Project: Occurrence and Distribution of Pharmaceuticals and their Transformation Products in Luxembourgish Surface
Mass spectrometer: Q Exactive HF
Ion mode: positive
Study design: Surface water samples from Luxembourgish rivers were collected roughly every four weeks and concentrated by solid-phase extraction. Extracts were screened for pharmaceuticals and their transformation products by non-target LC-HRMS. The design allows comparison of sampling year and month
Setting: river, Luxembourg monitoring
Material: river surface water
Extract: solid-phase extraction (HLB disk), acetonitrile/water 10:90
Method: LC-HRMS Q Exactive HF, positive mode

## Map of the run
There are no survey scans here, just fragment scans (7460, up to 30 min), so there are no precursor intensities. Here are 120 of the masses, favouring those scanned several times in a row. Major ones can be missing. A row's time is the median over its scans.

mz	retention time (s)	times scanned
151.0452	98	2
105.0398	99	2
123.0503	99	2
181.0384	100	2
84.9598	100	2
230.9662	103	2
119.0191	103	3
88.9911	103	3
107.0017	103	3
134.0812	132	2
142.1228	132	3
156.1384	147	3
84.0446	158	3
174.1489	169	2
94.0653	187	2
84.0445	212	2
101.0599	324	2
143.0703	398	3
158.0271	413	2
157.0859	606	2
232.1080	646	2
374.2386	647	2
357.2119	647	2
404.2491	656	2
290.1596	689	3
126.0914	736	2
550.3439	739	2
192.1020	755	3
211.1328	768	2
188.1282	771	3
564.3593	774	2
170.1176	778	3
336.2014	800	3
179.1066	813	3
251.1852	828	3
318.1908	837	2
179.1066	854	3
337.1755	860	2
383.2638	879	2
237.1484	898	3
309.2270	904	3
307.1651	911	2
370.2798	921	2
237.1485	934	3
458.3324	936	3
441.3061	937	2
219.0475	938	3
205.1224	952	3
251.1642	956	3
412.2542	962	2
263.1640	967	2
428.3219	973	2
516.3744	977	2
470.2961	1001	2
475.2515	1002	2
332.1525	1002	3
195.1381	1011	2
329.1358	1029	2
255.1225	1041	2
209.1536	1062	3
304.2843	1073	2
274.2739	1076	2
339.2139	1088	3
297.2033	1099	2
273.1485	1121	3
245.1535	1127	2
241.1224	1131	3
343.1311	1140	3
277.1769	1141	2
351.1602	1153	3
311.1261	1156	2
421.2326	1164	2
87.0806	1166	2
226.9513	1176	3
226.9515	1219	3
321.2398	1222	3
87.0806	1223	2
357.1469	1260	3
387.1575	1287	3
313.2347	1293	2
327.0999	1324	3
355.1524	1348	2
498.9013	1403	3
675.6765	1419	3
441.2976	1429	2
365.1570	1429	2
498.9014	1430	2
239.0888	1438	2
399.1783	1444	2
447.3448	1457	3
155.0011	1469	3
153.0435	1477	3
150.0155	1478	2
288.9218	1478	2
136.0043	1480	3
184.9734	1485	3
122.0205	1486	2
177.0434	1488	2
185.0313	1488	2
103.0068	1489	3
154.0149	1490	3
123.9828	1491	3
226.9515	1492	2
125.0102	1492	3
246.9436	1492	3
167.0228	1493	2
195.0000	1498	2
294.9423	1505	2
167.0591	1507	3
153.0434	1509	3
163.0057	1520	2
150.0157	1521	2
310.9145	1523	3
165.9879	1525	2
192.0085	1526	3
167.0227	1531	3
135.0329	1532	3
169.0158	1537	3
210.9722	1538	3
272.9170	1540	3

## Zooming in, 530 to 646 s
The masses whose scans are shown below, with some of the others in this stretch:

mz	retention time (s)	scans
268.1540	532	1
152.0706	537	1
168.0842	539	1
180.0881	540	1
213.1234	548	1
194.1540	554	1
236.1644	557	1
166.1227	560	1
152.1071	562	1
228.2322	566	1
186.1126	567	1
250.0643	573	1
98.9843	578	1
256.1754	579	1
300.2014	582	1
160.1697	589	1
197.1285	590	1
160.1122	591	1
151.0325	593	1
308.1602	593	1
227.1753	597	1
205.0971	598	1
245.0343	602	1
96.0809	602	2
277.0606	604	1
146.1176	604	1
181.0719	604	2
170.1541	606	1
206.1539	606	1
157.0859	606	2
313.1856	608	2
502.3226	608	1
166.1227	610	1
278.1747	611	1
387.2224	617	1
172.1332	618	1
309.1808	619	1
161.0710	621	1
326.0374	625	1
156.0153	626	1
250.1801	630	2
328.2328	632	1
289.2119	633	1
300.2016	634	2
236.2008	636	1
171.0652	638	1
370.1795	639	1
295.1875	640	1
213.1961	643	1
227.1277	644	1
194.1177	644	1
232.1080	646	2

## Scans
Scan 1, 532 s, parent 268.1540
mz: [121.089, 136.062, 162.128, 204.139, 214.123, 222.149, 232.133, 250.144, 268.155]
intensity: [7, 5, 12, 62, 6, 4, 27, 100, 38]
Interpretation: C14H22NO4+; most likely C14H21NO4 as [M+H]+. No structure assigned.
Fragment ions:
- 162.128 C11H16N+
- 204.139 C13H18NO+ (loss of CH2O2 + H2O)
- 214.123 C14H16NO+ (loss of 3 H2O)
- 222.149 C13H20NO2+ (loss of CH2O2)
- 232.133 C14H18NO2+ (loss of 2 H2O)
- 250.144 C14H20NO3+ (loss of H2O)
- 268.155 precursor

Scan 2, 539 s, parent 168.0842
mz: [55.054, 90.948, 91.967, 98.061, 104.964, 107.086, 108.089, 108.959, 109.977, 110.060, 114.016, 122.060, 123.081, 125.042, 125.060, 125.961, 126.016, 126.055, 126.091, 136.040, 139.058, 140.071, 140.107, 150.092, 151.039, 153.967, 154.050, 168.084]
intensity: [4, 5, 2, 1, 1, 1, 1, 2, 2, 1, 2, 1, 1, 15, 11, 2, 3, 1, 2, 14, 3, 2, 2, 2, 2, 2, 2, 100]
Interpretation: Ion formula probably C9H14NS+.

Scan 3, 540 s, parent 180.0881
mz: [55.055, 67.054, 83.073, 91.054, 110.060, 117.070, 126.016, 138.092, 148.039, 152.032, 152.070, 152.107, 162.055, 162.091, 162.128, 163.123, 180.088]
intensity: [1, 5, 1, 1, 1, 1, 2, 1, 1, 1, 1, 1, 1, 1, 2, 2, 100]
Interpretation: Ion formula probably C7H10N5O+.

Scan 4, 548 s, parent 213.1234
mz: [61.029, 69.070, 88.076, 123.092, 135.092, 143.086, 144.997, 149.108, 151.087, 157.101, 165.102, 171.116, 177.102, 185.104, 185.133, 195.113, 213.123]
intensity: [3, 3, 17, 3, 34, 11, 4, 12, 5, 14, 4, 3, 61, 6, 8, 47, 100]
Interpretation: C10H17N2O3+; most likely C10H16N2O3 as [M+H]+. No structure assigned. Likely class: Diazines.
Structure candidates for C10H16N2O3 [M+H]+, most likely first:
- Cc1cnc(C)c(CC(O)C(O)CO)n1 (in silico) (0.08)
- 4-(5,6-dimethylpyrazin-2-yl)butane-1,2,3-triol, Cc1ncc(CC(O)C(O)CO)nc1C (0.07)
- Cc1cnc(CC(O)C(O)CO)c(C)n1 (in silico) (0.04)
- other (0.81)
Fragment ions:
- 61.029 C2H5O2+
- 69.070 C5H9+
- 88.076 C4H10NO+
- 123.092 C7H11N2+ (loss of C3H6O3)
- 135.092 C8H11N2+ (loss of C2H6O3)
- 149.108 C9H13N2+ (loss of CH2O2 + H2O)
- 151.087 C8H11N2O+ (loss of C2H6O2)
- 165.102 C9H13N2O+ (loss of CH4O2)
- 177.102 C10H13N2O+ (loss of 2 H2O)
- 195.113 C10H15N2O2+ (loss of H2O)
- 213.123 precursor

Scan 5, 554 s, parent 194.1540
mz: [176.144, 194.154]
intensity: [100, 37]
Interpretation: C12H20NO+; most likely C12H19NO as [M+H]+. No structure assigned.
Structure candidates for C12H19NO [M+H]+, most likely first:
- Etafedrine, CCN(C)C(C)C(O)c1ccccc1 (0.29)
- 2-(methylamino)-1-(4-propan-2-ylphenyl)ethanol, CNCC(O)c1ccc(C(C)C)cc1 (0.06)
- 2-(butylamino)-1-phenylethanol, CCCCNCC(O)c1ccccc1 (0.03)
- other (0.62)
Fragment ions:
- 176.144 C12H18N+ (loss of H2O)
- 194.154 precursor

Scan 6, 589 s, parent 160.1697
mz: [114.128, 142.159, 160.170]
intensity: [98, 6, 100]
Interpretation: Composition C9H22NO+; not identified further.
Fragment ions:
- 114.128 C7H16N+ (loss of C2H6O)
- 142.159 C9H20N+ (loss of H2O)
- 160.170 precursor

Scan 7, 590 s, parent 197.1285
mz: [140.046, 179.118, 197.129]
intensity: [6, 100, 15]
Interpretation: Composition C10H17N2O2+; not identified further.
Fragment ions:
- 179.118 C10H15N2O+ (loss of H2O)
- 197.129 precursor

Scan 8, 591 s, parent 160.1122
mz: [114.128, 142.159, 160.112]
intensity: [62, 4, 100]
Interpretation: Ion formula probably C11H14N+.

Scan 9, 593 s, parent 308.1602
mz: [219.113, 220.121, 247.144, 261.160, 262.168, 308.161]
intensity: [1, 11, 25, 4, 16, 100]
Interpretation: Best formula C15H21N3O4 as [M+H]+; not identified further.
Fragment ions:
- 219.113 C12H15N2O2+ (loss of C3H7NO2)
- 220.121 C12H16N2O2+•
- 247.144 C14H19N2O2+ (loss of CH3NO2)
- 308.161 precursor

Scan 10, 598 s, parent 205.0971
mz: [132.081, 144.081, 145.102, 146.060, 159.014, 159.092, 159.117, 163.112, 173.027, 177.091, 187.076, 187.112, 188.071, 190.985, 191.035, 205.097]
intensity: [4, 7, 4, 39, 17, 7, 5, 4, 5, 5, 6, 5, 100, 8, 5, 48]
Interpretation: C11H13N2O2+; most likely C11H12N2O2 as [M+H]+. No structure assigned.
Structure candidates for C11H12N2O2 [M+H]+, most likely first:
- 2-(1H-indol-3-ylmethylamino)acetic acid, O=C(O)CNCc1c[nH]c2ccccc12 (0.14)
- Tryptophan, NC(Cc1c[nH]c2ccccc12)C(=O)O (0.10)
- other (0.76)
Fragment ions:
- 132.081 C9H10N+ (loss of C2H3NO2)
- 144.081 C10H10N+ (loss of CH3NO2)
- 146.060 C9H8NO+ (loss of C2H5NO)
- 159.092 C10H11N2+ (loss of CH2O2)
- 188.071 C11H10NO2+ (loss of NH3)
- 205.097 precursor

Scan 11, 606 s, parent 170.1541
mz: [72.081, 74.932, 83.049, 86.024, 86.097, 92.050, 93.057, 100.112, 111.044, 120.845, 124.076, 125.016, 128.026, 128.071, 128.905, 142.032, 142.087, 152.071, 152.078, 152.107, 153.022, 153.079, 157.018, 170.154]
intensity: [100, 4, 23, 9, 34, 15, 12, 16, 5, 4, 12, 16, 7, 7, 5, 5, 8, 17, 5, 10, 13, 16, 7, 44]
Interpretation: Composition C10H20NO+; not identified further.
Structure candidates for C10H19NO [M+H]+, most likely first:
- CC=C(C)C(=O)NCC(C)CC (in silico) (0.05)
- 3-methyl-N-(3-methylbutyl)but-2-enamide, CC(C)=CC(=O)NCCC(C)C (0.04)
- CCC(C)CNC(=O)C=C(C)C (in silico) (0.04)
- other (0.87)
Fragment ions:
- 72.081 C4H10N+ (loss of C6H10O)
- 83.049 C5H7O+ (loss of C5H13N)
- 86.097 C5H12N+ (loss of C5H8O)
- 100.112 C6H14N+ (loss of C4H6O)
- 170.154 precursor

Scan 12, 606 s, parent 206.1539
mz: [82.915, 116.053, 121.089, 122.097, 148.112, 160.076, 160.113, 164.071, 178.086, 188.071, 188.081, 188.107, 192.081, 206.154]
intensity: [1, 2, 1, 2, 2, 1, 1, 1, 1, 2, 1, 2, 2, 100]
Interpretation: C13H20NO+; most likely C13H19NO as [M+H]+. No structure assigned.

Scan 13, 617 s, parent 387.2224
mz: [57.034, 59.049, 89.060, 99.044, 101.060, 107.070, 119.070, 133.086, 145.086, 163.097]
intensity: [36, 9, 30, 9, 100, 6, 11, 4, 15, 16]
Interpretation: C16H35O10+; most likely C16H34O10 as [M+H]+. No structure assigned.
Structure candidates for C16H34O10 [M+H]+, most likely first:
- OCCOCCOCC(O)COCCOCC(O)COCCOCCO (in silico) (0.11)
- OCCOCC(COCCOCC(COCCO)OCCO)OCCO (0.05)
- other (0.84)
Fragment ions:
- 57.034 C3H5O+
- 59.049 C3H7O+
- 89.060 C4H9O2+
- 99.044 C5H7O2+
- 101.060 C5H9O2+
- 107.070 C4H11O3+
- 119.070 C5H11O3+
- 133.086 C6H13O3+
- 145.086 C7H13O3+
- 163.097 C7H15O4+

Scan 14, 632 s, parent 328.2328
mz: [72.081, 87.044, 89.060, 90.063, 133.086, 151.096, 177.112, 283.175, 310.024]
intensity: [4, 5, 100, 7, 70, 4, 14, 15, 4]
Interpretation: C14H34NO7+; most likely C14H30O7 as [M+NH4]+. No structure assigned. Likely class: Organooxygen compounds.
Structure candidates for C14H30O7 [M+NH4]+, most likely first:
- CCOCCOCCOCCOCCOCCOCCO (0.43)
- CCC(O)COCCOCCOCCOCCOCCO (0.03)
- other (0.54)
Fragment ions:
- 87.044 C4H7O2+
- 89.060 C4H9O2+
- 133.086 C6H13O3+
- 151.096 C6H15O4+
- 177.112 C8H17O4+
- 283.175 C12H27O7+ (loss of C2H7N)

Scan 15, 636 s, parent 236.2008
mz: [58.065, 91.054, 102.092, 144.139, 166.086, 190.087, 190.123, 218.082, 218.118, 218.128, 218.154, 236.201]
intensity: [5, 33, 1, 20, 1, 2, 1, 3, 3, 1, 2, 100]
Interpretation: Composition C15H26NO+; not identified further. Likely class: Benzene and substituted derivatives.
Structure candidates for C15H26NO [M]+, most likely first:
- C[N+](C)(CCCCCCO)Cc1ccccc1 (in silico) (0.13)
- other (0.87)
Fragment ions:
- 58.065 C3H8N+
- 91.054 C7H7+
- 102.092 C5H12NO+
- 144.139 C8H18NO+ (loss of C7H8)
- 236.201 precursor

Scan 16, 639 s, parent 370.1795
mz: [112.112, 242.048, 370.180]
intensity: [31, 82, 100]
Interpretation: Best structure, with high confidence: Amisulpride, CCN1CCCC1CNC(=O)c1cc(S(=O)(=O)CC)c(N)cc1OC (C17H27N3O4S, [M+H]+). Likely class: Benzene and substituted derivatives.
Structure candidates for C17H27N3O4S [M+H]+, most likely first:
- Amisulpride, CCN1CCCC1CNC(=O)c1cc(S(=O)(=O)CC)c(N)cc1OC (0.97)
- other (0.03)
Fragment ions:
- 112.112 C7H14N+ (piece *CC1CCCN1CC)
- 242.048 C10H12NO4S+ (piece *C(=O)c1cc(S(=O)(=O)CC)c(N)cc1OC)
- 370.180 precursor

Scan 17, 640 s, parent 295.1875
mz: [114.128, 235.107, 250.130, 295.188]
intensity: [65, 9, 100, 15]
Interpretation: Losses from the precursor: C2H7N to 250.130. Small ions: 114.128 C7H16N+.

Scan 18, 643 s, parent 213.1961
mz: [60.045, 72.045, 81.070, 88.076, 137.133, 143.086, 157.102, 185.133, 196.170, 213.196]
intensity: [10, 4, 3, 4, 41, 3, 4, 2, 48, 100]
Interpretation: Composition C12H25N2O+; not identified further.
Fragment ions:
- 60.045 C2H6NO+
- 72.045 C3H6NO+
- 81.070 C6H9+
- 88.076 C4H10NO+
- 137.133 C10H17+ (loss of C2H8N2O)
- 196.170 C12H22NO+ (loss of NH3)
- 213.196 precursor

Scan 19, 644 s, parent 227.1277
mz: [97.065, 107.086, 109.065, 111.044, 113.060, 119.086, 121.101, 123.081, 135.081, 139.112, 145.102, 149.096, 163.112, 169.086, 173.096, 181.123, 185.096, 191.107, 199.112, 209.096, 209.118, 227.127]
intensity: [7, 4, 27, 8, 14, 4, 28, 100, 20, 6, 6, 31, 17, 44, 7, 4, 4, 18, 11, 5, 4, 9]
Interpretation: Composition C12H19O4+; not identified further.
Fragment ions:
- 97.065 C6H9O+
- 107.086 C8H11+
- 109.065 C7H9O+
- 111.044 C6H7O2+
- 113.060 C6H9O2+
- 119.086 C9H11+
- 121.101 C9H13+
- 123.081 C8H11O+
- 135.081 C9H11O+ (loss of C3H8O3)
- 139.112 C9H15O+ (loss of C3H4O3)
- 145.102 C11H13+
- 149.096 C10H13O+ (loss of C2H6O3)
- 163.112 C11H15O+ (loss of CH2O2 + H2O)
- 169.086 C9H13O3+ (loss of C3H6O)
- 173.096 C12H13O+ (loss of 3 H2O)
- 181.123 C11H17O2+ (loss of CH2O2)
- 191.107 C12H15O2+ (loss of 2 H2O)
- 209.118 C12H17O3+ (loss of H2O)
- 227.127 precursor

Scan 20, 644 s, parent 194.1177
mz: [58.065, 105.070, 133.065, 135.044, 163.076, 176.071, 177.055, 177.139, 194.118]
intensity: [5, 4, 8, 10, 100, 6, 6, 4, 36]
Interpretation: C11H15NO2, [M+H]+: 3,4-Methylenedioxy-N-methylamphetamine (MDMA) or an isomer (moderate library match). CNC(C)Cc1ccc2c(c1)OCO2 Could also be CCC(=O)NCCc1ccc(O)cc1. Compound class: Benzodioxoles.
Fragment ions:
- 58.065 C3H8N+
- 105.070 C8H9+ (loss of C3H7NO2)
- 133.065 C9H9O+ (loss of C2H7NO)
- 135.044 C8H7O2+ (loss of C3H9N)
- 163.076 C10H11O2+ (loss of CH5N)
- 194.118 precursor

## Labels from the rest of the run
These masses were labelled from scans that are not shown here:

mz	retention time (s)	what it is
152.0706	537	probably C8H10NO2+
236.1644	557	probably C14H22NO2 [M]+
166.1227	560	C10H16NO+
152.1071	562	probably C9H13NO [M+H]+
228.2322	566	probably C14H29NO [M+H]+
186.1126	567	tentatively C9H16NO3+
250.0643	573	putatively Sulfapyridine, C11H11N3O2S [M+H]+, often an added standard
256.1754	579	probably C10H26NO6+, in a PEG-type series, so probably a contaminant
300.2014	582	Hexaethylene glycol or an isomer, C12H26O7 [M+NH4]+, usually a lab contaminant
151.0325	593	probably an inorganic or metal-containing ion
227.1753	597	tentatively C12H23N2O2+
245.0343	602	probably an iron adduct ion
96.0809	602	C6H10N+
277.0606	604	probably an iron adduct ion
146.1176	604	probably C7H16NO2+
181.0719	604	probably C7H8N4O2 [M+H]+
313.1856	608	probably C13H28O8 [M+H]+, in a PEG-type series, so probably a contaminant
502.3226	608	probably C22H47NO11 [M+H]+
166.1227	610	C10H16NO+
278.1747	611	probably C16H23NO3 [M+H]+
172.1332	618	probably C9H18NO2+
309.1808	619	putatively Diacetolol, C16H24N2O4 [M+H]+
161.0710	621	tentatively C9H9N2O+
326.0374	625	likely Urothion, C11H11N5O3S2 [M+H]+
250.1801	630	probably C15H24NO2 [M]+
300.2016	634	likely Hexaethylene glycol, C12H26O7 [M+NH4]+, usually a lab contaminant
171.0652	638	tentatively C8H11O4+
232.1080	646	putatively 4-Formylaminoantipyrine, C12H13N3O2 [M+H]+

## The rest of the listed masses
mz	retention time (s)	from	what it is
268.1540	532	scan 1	probably C14H21NO4 [M+H]+
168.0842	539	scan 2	tentatively C9H14NS+
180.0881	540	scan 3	tentatively C7H10N5O+
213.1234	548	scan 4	probably C10H16N2O3 [M+H]+
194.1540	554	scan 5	probably C12H19NO [M+H]+
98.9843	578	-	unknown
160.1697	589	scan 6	C9H22NO+
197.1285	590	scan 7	C10H17N2O2+
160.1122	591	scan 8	tentatively C11H14N+
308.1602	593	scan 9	probably C15H21N3O4 [M+H]+
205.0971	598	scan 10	probably C11H12N2O2 [M+H]+
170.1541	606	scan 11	C10H20NO+
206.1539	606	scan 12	probably C13H19NO [M+H]+
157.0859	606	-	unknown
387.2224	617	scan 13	probably C16H34O10 [M+H]+
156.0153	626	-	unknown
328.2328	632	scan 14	probably C14H30O7 [M+NH4]+
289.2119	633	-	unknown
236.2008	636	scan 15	C15H26NO+
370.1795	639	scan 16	Amisulpride, C17H27N3O4S [M+H]+
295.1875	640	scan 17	unknown
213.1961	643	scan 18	C12H25N2O+
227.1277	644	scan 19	C12H19O4+
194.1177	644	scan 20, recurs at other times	tentatively 3,4-Methylenedioxy-N-methylamphetamine (MDMA) or an isomer, C11H15NO2 [M+H]+ (perhaps background, or a peak's tail)